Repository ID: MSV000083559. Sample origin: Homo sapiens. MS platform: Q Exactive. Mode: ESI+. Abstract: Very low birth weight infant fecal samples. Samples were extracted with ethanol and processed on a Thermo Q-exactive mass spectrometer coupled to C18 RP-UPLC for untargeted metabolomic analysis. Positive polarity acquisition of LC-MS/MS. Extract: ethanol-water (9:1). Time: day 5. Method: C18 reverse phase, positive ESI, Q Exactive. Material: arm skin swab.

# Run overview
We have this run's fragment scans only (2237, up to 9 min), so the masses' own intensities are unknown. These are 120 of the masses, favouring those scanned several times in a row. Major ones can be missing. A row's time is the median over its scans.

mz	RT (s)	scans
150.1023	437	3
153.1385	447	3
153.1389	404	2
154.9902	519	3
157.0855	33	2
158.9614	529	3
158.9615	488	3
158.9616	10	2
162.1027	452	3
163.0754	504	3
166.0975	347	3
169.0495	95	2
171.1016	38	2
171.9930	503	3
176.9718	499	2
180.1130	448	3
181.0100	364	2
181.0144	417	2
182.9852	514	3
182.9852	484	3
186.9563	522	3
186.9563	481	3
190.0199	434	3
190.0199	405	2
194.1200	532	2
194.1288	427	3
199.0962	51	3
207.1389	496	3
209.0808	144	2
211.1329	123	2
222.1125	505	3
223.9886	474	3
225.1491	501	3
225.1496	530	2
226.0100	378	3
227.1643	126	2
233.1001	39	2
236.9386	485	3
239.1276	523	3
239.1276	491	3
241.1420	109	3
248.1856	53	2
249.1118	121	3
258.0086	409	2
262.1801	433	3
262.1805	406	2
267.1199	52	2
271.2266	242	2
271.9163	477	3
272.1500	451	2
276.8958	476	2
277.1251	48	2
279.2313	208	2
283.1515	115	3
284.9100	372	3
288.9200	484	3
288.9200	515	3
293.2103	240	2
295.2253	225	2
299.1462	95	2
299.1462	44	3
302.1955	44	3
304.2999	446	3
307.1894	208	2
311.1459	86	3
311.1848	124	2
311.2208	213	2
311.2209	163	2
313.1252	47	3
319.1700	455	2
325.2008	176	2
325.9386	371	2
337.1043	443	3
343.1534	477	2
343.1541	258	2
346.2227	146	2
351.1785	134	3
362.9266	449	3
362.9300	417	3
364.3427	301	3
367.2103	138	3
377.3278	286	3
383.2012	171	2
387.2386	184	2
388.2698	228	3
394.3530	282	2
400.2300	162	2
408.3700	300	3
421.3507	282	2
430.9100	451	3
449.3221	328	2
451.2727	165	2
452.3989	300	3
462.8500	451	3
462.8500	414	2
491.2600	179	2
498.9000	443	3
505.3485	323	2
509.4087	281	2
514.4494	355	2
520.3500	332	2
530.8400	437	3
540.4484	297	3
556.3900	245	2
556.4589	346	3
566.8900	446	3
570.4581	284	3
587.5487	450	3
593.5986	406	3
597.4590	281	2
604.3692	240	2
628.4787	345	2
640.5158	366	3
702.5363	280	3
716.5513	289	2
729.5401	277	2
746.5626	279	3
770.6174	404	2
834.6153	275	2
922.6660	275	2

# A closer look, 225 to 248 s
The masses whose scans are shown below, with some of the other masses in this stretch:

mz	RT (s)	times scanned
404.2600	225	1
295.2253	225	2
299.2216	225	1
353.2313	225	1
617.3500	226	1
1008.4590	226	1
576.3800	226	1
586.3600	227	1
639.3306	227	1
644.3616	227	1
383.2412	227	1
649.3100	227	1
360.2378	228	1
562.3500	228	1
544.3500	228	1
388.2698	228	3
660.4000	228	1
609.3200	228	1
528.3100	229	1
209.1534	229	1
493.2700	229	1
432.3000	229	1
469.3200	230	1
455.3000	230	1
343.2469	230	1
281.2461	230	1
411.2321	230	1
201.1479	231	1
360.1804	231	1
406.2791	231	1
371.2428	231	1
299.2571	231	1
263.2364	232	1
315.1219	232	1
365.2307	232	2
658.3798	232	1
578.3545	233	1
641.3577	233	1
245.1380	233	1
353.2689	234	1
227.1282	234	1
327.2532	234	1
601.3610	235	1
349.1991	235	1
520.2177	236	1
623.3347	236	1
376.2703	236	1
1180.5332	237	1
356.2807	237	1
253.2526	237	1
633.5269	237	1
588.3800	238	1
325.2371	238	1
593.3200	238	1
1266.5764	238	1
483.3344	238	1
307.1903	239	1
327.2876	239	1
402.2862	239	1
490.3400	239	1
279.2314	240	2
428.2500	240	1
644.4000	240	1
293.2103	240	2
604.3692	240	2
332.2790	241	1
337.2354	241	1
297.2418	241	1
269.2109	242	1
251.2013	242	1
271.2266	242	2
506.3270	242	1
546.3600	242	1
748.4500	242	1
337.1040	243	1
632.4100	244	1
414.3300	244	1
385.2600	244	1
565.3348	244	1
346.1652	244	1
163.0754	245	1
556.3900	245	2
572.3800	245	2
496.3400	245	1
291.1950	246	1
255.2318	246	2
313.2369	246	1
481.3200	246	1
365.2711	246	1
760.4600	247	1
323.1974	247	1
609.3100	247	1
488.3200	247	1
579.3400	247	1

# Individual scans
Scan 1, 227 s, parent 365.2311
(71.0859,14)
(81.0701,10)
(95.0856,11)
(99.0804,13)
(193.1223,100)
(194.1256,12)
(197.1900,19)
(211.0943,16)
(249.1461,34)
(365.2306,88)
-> Ion formula probably C21H33O5+. A better scan would help confirm this. Estimated probability 0.85.
Fragment ions: 365.2306: C21H33O5+ precursor | 197.1900: C13H25O+ | 193.1223: C12H17O2+ | 99.0804: C6H11O+ | 95.0856: C7H11+ | 81.0701: C6H9+ | 71.0859: C5H11+

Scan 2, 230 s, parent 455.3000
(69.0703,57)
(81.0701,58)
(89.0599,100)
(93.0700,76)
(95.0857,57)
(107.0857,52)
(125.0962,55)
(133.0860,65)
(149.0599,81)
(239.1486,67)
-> Formula candidates: C25H43O7+, score 0.53. Assuming C25H43O7+: peaks explained: 239.1486 C10H23O6+, 149.0599 C9H9O2+, 107.0857 C8H11+, 95.0857 C7H11+, 93.0700 C7H9+, 81.0701 C6H9+, 69.0703 C5H9+.

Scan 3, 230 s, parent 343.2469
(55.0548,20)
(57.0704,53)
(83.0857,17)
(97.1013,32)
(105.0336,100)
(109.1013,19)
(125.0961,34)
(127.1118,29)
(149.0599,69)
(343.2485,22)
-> C19H35O5+; most likely C19H34O5 as [M+H]+. No structure assigned. Estimated probability 0.76.
Fragment ions: 343.2485: C19H35O5+ precursor | 149.0599: C9H9O2+ | 127.1118: C8H15O+ | 109.1013: C8H13+ | 105.0336: C7H5O+ | 97.1013: C7H13+ | 83.0857: C6H11+ | 57.0704: C4H9+ | 55.0548: C4H7+

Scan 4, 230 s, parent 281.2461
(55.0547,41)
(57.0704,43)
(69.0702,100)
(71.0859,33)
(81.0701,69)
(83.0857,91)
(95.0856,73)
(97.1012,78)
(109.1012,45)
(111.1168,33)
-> The ion is C18H33O2+. Estimated probability 1.00.
Fragment ions: 111.1168: C8H15+ | 109.1012: C8H13+ | 97.1012: C7H13+ | 95.0856: C7H11+ | 83.0857: C6H11+ | 81.0701: C6H9+ | 71.0859: C5H11+ | 69.0702: C5H9+ | 57.0704: C4H9+ | 55.0547: C4H7+

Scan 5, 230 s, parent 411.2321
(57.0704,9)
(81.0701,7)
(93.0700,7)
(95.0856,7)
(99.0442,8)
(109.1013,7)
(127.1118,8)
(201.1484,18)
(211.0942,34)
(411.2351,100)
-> C20H36NaO7+; most likely C20H36O7 as [M+Na]+. No structure assigned. A better scan would help confirm this. Estimated probability 0.72.
Fragment ions: 411.2351: C20H36NaO7+ precursor | 211.0942: C9H16NaO4+ | 201.1484: C11H21O3+ | 127.1118: C8H15O+ | 109.1013: C8H13+ | 99.0442: C5H7O2+ | 95.0856: C7H11+ | 93.0700: C7H9+ | 81.0701: C6H9+ | 57.0704: C4H9+

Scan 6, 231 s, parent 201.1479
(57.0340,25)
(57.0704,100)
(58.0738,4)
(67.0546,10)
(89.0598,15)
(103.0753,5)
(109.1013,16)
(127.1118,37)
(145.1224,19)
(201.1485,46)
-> The ion is C11H21O3+. Estimated probability 1.00.
Fragment ions: 201.1485: C11H21O3+ precursor | 145.1224: C8H17O2+ | 127.1118: C8H15O+ | 109.1013: C8H13+ | 103.0753: C5H11O2+ | 67.0546: C5H7+ | 57.0704: C4H9+ | 57.0340: C3H5O+

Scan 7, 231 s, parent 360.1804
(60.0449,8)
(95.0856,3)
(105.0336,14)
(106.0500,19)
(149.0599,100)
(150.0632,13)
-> Ion formula probably C20H26NO5+. Estimated probability 0.53.
Fragment ions: 149.0599: C9H9O2+ | 106.0500: C3H8NO3+ | 105.0336: C7H5O+ | 60.0449: C2H6NO+

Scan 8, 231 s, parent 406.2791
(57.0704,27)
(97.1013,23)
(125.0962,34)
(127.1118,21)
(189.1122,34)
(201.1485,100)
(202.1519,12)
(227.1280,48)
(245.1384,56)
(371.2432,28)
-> Elutes with scan 5, and the two masses fit one molecule, C20H36O7, as [M+Na]+ there and [M+NH4]+ here. So this ion is probably C20H40NO7+.
Fragment ions: 371.2432: C20H35O6+ | 245.1384: C12H21O5+ | 201.1485: C11H21O3+ | 189.1122: C9H17O4+ | 127.1118: C8H15O+ | 97.1013: C7H13+ | 57.0704: C4H9+

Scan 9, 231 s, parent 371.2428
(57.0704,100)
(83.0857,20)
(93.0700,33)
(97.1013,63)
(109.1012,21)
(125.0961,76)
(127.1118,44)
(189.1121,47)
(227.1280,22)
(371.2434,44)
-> Ion formula probably C20H35O6+. Estimated probability 0.88.
Fragment ions: 371.2434: C20H35O6+ precursor | 227.1280: C12H19O4+ | 189.1121: C9H17O4+ | 127.1118: C8H15O+ | 109.1012: C8H13+ | 97.1013: C7H13+ | 93.0700: C7H9+ | 83.0857: C6H11+ | 57.0704: C4H9+

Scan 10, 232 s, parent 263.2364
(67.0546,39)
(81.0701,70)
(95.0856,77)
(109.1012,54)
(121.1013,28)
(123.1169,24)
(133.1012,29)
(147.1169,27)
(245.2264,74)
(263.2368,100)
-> The ion is C18H31O+. Estimated probability 1.00.
Fragment ions: 263.2368: C18H31O+ precursor | 245.2264: C18H29+ | 147.1169: C11H15+ | 133.1012: C10H13+ | 123.1169: C9H15+ | 109.1012: C8H13+ | 95.0856: C7H11+ | 81.0701: C6H9+ | 67.0546: C5H7+

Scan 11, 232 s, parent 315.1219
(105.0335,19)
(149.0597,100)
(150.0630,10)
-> Likely Diethylene glycol dibenzoate, O=C(OCCOCCOC(=O)c1ccccc1)c1ccccc1 (C18H18O5, [M+H]+). Estimated probability 0.84.
Fragment ions: 149.0597: C9H9O2+ | 105.0335: C7H5O+ benzoyl
Candidates for C18H18O5 [M+H]+, with the chance of each: Diethylene glycol dibenzoate, O=C(OCCOCCOC(=O)c1ccccc1)c1ccccc1 0.84 | not listed 0.16

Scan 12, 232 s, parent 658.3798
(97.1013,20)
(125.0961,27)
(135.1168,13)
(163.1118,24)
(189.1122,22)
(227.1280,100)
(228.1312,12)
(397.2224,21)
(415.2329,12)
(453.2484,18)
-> C33H56NO12+; most likely C33H52O12 as [M+NH4]+. No structure assigned. A better scan would help confirm this. Estimated probability 0.72.
Fragment ions: 453.2484: C24H37O8+ | 415.2329: C21H35O8+ | 397.2224: C21H33O7+ | 227.1280: C12H19O4+ | 189.1122: C9H17O4+ | 163.1118: C11H15O+ | 135.1168: C10H15+ | 97.1013: C7H13+

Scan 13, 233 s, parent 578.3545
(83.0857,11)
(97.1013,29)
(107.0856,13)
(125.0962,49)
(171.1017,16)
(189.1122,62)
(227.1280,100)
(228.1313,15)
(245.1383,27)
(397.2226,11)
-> Ion formula probably C28H52NO11+. Estimated probability 0.57.
Fragment ions: 245.1383: C12H21O5+ | 227.1280: C12H19O4+ | 189.1122: C9H17O4+ | 171.1017: C9H15O3+ | 107.0856: C8H11+ | 97.1013: C7H13+ | 83.0857: C6H11+

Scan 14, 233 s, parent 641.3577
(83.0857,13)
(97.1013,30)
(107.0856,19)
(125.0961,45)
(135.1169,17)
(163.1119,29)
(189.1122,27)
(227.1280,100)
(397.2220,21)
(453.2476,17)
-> Elutes with scan 12, and together they fit one molecule, C33H52O12, as [M+NH4]+ there and [M+H]+ here. From this scan alone: Small ions: 135.1169 C10H15+, 107.0856 C8H11+, 97.1013 C7H13+, 83.0857 C6H11+.

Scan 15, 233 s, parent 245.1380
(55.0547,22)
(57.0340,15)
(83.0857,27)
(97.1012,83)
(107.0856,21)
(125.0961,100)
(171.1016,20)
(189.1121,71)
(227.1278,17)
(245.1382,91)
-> The ion is C12H21O5+. May be an in-source fragment. Estimated probability 1.00.
Fragment ions: 245.1382: C12H21O5+ precursor | 227.1278: C12H19O4+ | 189.1121: C9H17O4+ | 171.1016: C9H15O3+ | 107.0856: C8H11+ | 97.1012: C7H13+ | 83.0857: C6H11+ | 57.0340: C3H5O+ | 55.0547: C4H7+

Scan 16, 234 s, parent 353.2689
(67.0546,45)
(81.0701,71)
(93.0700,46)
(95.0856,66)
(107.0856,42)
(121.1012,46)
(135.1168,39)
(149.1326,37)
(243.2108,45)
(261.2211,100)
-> A weak lead: MG 18:3, C21H36O4, [M+H]+. Estimated probability 0.57.
Fragment ions: 261.2211: C18H29O+ | 243.2108: C18H27+ | 149.1326: C11H17+ | 135.1168: C10H15+ | 107.0856: C8H11+ | 95.0856: C7H11+ | 93.0700: C7H9+ | 81.0701: C6H9+ | 67.0546: C5H7+

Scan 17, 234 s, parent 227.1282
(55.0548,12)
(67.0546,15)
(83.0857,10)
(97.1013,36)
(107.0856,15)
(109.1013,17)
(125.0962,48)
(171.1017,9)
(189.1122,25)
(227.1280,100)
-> The ion is C12H19O4+. May be an in-source fragment. Estimated probability 1.00.
Fragment ions: 227.1280: C12H19O4+ precursor | 189.1122: C9H17O4+ | 171.1017: C9H15O3+ | 109.1013: C8H13+ | 107.0856: C8H11+ | 97.1013: C7H13+ | 83.0857: C6H11+ | 67.0546: C5H7+ | 55.0548: C4H7+

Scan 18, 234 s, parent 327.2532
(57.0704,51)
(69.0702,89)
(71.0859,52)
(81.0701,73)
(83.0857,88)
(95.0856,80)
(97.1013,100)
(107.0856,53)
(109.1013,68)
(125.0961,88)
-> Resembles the [M+H]+ spectrum of FA 18:1 (m/z 283.2632); the precursor differs by +CO2. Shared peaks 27, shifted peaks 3. Ion C19H35O4+, neutral C19H34O4. The link is tentative.
Fragment ions: 109.1013: C8H13+ | 107.0856: C8H11+ | 97.1013: C7H13+ | 95.0856: C7H11+ | 83.0857: C6H11+ | 81.0701: C6H9+ | 71.0859: C5H11+ | 69.0702: C5H9+ | 57.0704: C4H9+

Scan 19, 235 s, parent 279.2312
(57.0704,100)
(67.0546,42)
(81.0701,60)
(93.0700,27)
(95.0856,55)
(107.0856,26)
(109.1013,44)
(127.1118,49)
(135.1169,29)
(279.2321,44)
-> The ion is C18H31O2+. Estimated probability 1.00.
Fragment ions: 279.2321: C18H31O2+ precursor | 135.1169: C10H15+ | 127.1118: C8H15O+ | 109.1013: C8H13+ | 107.0856: C8H11+ | 95.0856: C7H11+ | 93.0700: C7H9+ | 81.0701: C6H9+ | 67.0546: C5H7+ | 57.0704: C4H9+

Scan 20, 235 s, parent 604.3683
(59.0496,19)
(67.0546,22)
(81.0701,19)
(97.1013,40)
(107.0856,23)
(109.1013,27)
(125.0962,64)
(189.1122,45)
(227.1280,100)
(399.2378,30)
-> Ion formula probably C30H54NO11+.
Fragment ions: 399.2378: C21H35O7+ | 227.1280: C12H19O4+ | 189.1122: C9H17O4+ | 109.1013: C8H13+ | 107.0856: C8H11+ | 97.1013: C7H13+ | 81.0701: C6H9+ | 67.0546: C5H7+ | 59.0496: C3H7O+

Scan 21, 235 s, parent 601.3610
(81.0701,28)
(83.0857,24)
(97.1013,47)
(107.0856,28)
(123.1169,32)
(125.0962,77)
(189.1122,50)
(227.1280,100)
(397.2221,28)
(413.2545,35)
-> Ion formula probably C31H53O11+. Another ion of the same compound would help confirm this. Estimated probability 0.77.
Fragment ions: 413.2545: C22H37O7+ | 397.2221: C21H33O7+ | 227.1280: C12H19O4+ | 189.1122: C9H17O4+ | 123.1169: C9H15+ | 107.0856: C8H11+ | 97.1013: C7H13+ | 83.0857: C6H11+ | 81.0701: C6H9+

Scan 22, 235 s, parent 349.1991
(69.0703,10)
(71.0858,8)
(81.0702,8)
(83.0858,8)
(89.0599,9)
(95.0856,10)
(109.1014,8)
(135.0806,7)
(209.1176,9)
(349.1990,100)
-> The ion is C20H29O5+. A better scan would help confirm this. Estimated probability 0.91.
Fragment ions: 349.1990: C20H29O5+ precursor | 209.1176: C12H17O3+ | 135.0806: C9H11O+ | 109.1014: C8H13+ | 95.0856: C7H11+ | 83.0858: C6H11+ | 81.0702: C6H9+ | 71.0858: C5H11+ | 69.0703: C5H9+

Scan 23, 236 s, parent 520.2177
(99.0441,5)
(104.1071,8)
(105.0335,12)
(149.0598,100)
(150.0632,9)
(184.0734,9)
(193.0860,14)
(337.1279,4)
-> C26H34NO10+; most likely C26H30O10 as [M+NH4]+. No structure assigned. Estimated probability 0.97.
Fragment ions: 193.0860: C11H13O3+ | 149.0598: C9H9O2+ | 105.0335: C7H5O+ | 99.0441: C5H7O2+
Candidates for C26H30O10 [M+NH4]+, with the chance of each: O=C(CCC(=O)OCCOCCOC(=O)c1ccccc1)OCCOCCOC(=O)c1ccccc1 (in silico) 0.23 | not listed 0.77

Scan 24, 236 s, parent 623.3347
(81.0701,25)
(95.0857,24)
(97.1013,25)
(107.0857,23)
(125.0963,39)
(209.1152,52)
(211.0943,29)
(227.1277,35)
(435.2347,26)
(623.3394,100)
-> C31H52NaO11+; most likely C31H52O11 as [M+Na]+. No structure assigned. A better scan would help confirm this. Estimated probability 0.75.
Fragment ions: 623.3394: C31H52NaO11+ precursor | 227.1277: C12H19O4+ | 211.0943: C9H16NaO4+ | 209.1152: C10H18NaO3+ | 107.0857: C8H11+ | 97.1013: C7H13+ | 95.0857: C7H11+ | 81.0701: C6H9+

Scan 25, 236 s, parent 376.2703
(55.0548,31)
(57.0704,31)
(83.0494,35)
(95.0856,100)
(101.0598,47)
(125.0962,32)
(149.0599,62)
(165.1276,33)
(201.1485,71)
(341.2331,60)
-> C19H38NO6+; most likely C19H34O6 as [M+NH4]+. No structure assigned. Estimated probability 0.81.
Fragment ions: 341.2331: C19H33O5+ | 201.1485: C11H21O3+ | 165.1276: C11H17O+ | 149.0599: C9H9O2+ | 101.0598: C5H9O2+ | 95.0856: C7H11+ | 83.0494: C5H7O+ | 57.0704: C4H9+ | 55.0548: C4H7+

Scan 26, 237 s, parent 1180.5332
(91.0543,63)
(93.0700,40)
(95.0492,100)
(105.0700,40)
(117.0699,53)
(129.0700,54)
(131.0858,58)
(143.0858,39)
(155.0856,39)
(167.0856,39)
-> Small ions: 155.0856 C12H11+, 143.0858 C11H11+, 131.0858 C10H11+, 129.0700 C10H9+, 117.0699 C9H9+, 105.0700 C8H9+, 93.0700 C7H9+, 91.0543 C7H7+. Commonly read as 91.0543 (benzyl or tropylium), though other structures fit.

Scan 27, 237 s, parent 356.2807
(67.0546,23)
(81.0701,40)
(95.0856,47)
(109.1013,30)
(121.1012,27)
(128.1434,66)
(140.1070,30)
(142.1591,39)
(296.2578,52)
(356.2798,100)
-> Ion formula probably C20H38NO4+. Estimated probability 0.80.
Fragment ions: 356.2798: C20H38NO4+ precursor | 296.2578: C18H34NO2+ | 142.1591: C9H20N+ | 140.1070: C8H14NO+ | 128.1434: C8H18N+ | 109.1013: C8H13+ | 95.0856: C7H11+ | 81.0701: C6H9+ | 67.0546: C5H7+

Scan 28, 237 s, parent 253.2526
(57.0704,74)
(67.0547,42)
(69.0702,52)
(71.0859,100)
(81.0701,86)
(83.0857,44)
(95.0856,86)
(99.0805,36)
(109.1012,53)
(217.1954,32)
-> The ion is C17H33O+. Estimated probability 0.98.
Fragment ions: 109.1012: C8H13+ | 99.0805: C6H11O+ | 95.0856: C7H11+ | 83.0857: C6H11+ | 81.0701: C6H9+ | 71.0859: C5H11+ | 69.0702: C5H9+ | 67.0547: C5H7+ | 57.0704: C4H9+

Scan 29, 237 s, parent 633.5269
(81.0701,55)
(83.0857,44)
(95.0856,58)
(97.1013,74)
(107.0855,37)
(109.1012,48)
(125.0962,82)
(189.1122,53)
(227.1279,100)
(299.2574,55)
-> The ion is C36H73O8+. Estimated probability 0.90.
Fragment ions: 299.2574: C18H35O3+ | 227.1279: C12H19O4+ | 189.1122: C9H17O4+ | 109.1012: C8H13+ | 107.0855: C8H11+ | 97.1013: C7H13+ | 95.0856: C7H11+ | 83.0857: C6H11+ | 81.0701: C6H9+

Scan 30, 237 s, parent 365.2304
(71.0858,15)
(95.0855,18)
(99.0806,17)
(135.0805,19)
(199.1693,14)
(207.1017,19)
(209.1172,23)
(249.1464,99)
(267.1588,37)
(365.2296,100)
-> Appears at about the same time as scan 3, and together they fit one molecule, C19H34O5, as [M+H]+ there and [M+Na]+ here. Without that clue: Ion formula probably C21H33O5+. A better scan would help confirm this. Estimated probability 0.80.
Fragment ions: 365.2296: C21H33O5+ precursor | 267.1588: C15H23O4+ | 209.1172: C12H17O3+ | 207.1017: C12H15O3+ | 199.1693: C12H23O2+ | 135.0805: C9H11O+ | 99.0806: C6H11O+ | 95.0855: C7H11+ | 71.0858: C5H11+

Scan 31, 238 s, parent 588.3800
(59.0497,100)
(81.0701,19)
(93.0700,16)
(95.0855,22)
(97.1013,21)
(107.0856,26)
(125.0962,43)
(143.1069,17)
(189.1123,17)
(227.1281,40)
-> Formula candidates: C34H55NO5P+, score 0.12. Small ions: 107.0856 C8H11+, 97.1013 C7H13+, 95.0855 C7H11+, 93.0700 C7H9+, 81.0701 C6H9+, 59.0497 C3H7O+.

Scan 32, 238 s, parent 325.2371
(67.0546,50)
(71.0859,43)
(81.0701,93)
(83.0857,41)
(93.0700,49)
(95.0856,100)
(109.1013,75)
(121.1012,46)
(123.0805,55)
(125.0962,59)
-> Ion formula probably C19H33O4+. Estimated probability 0.74.
Fragment ions: 109.1013: C8H13+ | 95.0856: C7H11+ | 93.0700: C7H9+ | 83.0857: C6H11+ | 81.0701: C6H9+ | 71.0859: C5H11+ | 67.0546: C5H7+

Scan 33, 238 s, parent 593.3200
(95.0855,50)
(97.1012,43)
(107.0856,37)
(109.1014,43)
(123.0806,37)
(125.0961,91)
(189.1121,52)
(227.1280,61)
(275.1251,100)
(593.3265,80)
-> Small ions: 109.1014 C8H13+, 107.0856 C8H11+, 97.1012 C7H13+, 95.0855 C7H11+.

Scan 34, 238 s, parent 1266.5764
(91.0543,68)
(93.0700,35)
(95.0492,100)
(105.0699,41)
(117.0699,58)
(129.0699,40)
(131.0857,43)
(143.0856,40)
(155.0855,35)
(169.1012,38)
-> Small ions: 169.1012 C13H13+, 155.0855 C12H11+, 143.0856 C11H11+, 131.0857 C10H11+, 129.0699 C10H9+, 117.0699 C9H9+, 105.0699 C8H9+, 93.0700 C7H9+, 91.0543 C7H7+. Commonly read as 91.0543 (benzyl or tropylium), though other structures fit.

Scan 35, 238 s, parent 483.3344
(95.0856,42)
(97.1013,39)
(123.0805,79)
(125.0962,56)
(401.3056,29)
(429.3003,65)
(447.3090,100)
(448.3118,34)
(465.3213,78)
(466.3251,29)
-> Ion formula probably C27H47O7+. A better scan would help confirm this. Estimated probability 0.73.
Fragment ions: 465.3213: C27H45O6+ | 447.3090: C27H43O5+ | 429.3003: C27H41O4+ | 401.3056: C26H41O3+ | 97.1013: C7H13+ | 95.0856: C7H11+

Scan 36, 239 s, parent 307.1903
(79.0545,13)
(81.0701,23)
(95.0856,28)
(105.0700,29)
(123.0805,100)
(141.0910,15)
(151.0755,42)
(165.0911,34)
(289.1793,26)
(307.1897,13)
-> The ion is C18H27O4+. Estimated probability 1.00.
Fragment ions: 307.1897: C18H27O4+ precursor | 289.1793: C18H25O3+ | 165.0911: C10H13O2+ | 151.0755: C9H11O2+ | 141.0910: C8H13O2+ | 105.0700: C8H9+ | 95.0856: C7H11+ | 81.0701: C6H9+ | 79.0545: C6H7+

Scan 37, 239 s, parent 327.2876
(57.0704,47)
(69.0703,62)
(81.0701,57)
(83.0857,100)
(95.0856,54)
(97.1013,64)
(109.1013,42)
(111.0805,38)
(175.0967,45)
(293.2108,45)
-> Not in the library, but it fragments like FA 18:1 offset by +44.0262 = +C2H4O. (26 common, 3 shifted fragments) Ion C20H39O3+, neutral C20H38O3. The formula is firmer than the structure.
Fragment ions: 111.0805: C7H11O+ | 109.1013: C8H13+ | 97.1013: C7H13+ | 95.0856: C7H11+ | 83.0857: C6H11+ | 81.0701: C6H9+ | 69.0703: C5H9+ | 57.0704: C4H9+

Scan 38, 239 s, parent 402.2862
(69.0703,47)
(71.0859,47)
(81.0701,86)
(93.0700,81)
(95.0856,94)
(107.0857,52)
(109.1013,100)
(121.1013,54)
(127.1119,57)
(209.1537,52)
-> C21H40NO6+; most likely C21H36O6 as [M+NH4]+. No structure assigned. A better scan would help confirm this. Estimated probability 0.72.
Fragment ions: 209.1537: C13H21O2+ | 127.1119: C8H15O+ | 109.1013: C8H13+ | 107.0857: C8H11+ | 95.0856: C7H11+ | 93.0700: C7H9+ | 81.0701: C6H9+ | 71.0859: C5H11+ | 69.0703: C5H9+

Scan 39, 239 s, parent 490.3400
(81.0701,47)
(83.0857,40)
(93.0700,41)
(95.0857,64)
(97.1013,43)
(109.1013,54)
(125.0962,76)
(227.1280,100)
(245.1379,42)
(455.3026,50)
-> Formula candidates: C25H48NO8+, score 0.13. Losses from the precursor: H2O + NH3 to 455.3026. Small ions: 109.1013 C8H13+, 97.1013 C7H13+, 95.0857 C7H11+, 93.0700 C7H9+, 83.0857 C6H11+, 81.0701 C6H9+.

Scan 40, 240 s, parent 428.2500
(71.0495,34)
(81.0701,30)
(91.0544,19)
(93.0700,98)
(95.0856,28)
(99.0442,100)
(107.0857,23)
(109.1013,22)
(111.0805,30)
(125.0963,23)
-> Formula candidates: C18H38NO10+, score 0.22. Small ions: 109.1013 C8H13+, 107.0857 C8H11+, 95.0856 C7H11+, 93.0700 C7H9+, 91.0544 C7H7+, 81.0701 C6H9+. Commonly read as 91.0544 (benzyl or tropylium), though other structures fit.

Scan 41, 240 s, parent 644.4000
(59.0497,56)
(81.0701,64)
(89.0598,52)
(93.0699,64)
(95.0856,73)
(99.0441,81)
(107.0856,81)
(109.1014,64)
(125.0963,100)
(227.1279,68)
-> Ion formula probably C33H58NO11+. Another ion of the same compound would help confirm this. Estimated probability 0.56.
Fragment ions: 227.1279: C12H19O4+ | 109.1014: C8H13+ | 107.0856: C8H11+ | 99.0441: C5H7O2+ | 95.0856: C7H11+ | 93.0699: C7H9+ | 89.0598: C4H9O2+ | 81.0701: C6H9+ | 59.0497: C3H7O+

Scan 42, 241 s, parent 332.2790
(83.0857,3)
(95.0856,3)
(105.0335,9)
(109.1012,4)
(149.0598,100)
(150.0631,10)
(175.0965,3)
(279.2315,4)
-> C18H38NO4+; most likely C18H34O4 as [M+NH4]+. No structure assigned.

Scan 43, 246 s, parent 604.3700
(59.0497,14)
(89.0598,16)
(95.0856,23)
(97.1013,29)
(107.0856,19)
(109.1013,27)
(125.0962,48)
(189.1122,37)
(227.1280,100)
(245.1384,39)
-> Ion formula probably C30H54NO11+.
Fragment ions: 245.1384: C12H21O5+ | 227.1280: C12H19O4+ | 189.1122: C9H17O4+ | 109.1013: C8H13+ | 107.0856: C8H11+ | 97.1013: C7H13+ | 95.0856: C7H11+ | 89.0598: C4H9O2+ | 59.0497: C3H7O+

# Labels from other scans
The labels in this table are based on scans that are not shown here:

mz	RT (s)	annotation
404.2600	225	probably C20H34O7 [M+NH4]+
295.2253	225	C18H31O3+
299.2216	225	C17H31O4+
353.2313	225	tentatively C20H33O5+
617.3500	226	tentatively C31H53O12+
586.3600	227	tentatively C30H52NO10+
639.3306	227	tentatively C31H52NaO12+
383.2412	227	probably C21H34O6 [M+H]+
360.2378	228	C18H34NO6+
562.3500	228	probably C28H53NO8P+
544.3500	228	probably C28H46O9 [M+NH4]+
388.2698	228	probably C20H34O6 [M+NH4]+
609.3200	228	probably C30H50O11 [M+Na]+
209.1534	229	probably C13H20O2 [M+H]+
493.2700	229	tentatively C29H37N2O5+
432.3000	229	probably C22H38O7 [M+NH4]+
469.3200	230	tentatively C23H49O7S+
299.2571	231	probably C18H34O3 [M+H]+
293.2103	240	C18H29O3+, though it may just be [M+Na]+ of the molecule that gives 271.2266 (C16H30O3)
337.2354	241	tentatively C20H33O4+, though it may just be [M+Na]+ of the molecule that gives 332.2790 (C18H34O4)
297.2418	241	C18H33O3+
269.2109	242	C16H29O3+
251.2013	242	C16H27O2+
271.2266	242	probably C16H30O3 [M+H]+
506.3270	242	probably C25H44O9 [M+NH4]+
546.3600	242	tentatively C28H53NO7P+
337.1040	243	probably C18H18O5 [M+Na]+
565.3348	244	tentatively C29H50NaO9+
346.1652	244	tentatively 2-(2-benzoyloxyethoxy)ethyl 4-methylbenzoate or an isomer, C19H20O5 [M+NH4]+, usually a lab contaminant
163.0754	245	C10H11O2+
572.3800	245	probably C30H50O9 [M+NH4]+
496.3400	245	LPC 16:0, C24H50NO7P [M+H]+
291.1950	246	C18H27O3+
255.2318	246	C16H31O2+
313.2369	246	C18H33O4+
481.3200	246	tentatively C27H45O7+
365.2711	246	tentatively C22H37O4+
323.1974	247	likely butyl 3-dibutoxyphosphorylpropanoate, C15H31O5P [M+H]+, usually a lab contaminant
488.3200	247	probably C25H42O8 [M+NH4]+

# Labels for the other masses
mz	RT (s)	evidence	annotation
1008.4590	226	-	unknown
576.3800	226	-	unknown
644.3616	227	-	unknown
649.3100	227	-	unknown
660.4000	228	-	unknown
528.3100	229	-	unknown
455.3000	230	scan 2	unknown
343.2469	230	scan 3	probably C19H34O5 [M+H]+
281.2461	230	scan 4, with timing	probably [M+H-H2O]+ of the molecule that gives 299.2571 (C18H34O3)
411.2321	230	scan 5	probably C20H36O7 [M+Na]+
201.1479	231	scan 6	C11H21O3+
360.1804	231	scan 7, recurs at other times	tentatively C20H26NO5+ (perhaps background, or a peak's tail)
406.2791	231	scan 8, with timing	probably [M+NH4]+ of the molecule that gives 411.2321 (C20H36O7)
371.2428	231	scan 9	tentatively C20H35O6+
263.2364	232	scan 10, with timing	probably [M+H-2H2O]+ of the molecule that gives 299.2571 (C18H34O3)
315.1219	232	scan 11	likely Diethylene glycol dibenzoate, C18H18O5 [M+H]+, usually a lab contaminant
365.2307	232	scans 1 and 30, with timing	tentatively C21H33O5+, though it may just be [M+Na]+ of the molecule that gives 343.2469 (C19H34O5)
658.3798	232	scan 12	probably C33H52O12 [M+NH4]+
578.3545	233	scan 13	tentatively C28H52NO11+
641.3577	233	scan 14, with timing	probably [M+H]+ of the molecule that gives 658.3798 (C33H52O12)
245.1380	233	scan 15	C12H21O5+
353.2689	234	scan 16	tentatively MG 18:3, C21H36O4 [M+H]+
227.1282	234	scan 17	C12H19O4+
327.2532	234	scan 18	probably C19H34O4 [M+H]+
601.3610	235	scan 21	tentatively C31H53O11+
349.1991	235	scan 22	probably C20H29O5+
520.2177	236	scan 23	probably C26H30O10 [M+NH4]+
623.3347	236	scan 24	probably C31H52O11 [M+Na]+
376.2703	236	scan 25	probably C19H34O6 [M+NH4]+
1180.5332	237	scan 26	unknown
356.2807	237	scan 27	tentatively C20H38NO4+
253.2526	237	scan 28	C17H33O+
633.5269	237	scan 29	C36H73O8+
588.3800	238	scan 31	unknown
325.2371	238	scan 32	tentatively C19H33O4+
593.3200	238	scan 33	unknown
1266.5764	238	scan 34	unknown
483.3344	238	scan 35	tentatively C27H47O7+
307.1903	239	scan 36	C18H27O4+
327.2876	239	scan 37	C20H39O3+
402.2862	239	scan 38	probably C21H36O6 [M+NH4]+
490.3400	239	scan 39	unknown
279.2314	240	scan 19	C18H31O2+
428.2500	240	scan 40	unknown
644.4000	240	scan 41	tentatively C33H58NO11+
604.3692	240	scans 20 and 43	tentatively C30H54NO11+
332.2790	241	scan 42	probably C18H34O4 [M+NH4]+
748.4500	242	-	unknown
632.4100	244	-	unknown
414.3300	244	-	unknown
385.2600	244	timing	probably [M+H]+ of the molecule that gives 402.2862 (C21H36O6)
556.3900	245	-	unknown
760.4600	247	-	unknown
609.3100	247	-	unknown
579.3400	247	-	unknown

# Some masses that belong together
- At 230 s, 2 masses probably come from one molecule, C20H36O7: 411.2321 [M+Na]+ and 406.2791 [M+NH4]+.
- At 231 s, 3 masses probably come from one molecule, C18H34O3: 299.2571 [M+H]+, 281.2461 [M+H-H2O]+ and 263.2364 [M+H-2H2O]+.
- At 232 s, 2 masses probably come from one molecule, C33H52O12: 658.3798 [M+NH4]+ and 641.3577 [M+H]+.
- At 239 s, 2 masses probably come from one molecule, C21H36O6: 402.2862 [M+NH4]+ and 385.2600 [M+H]+.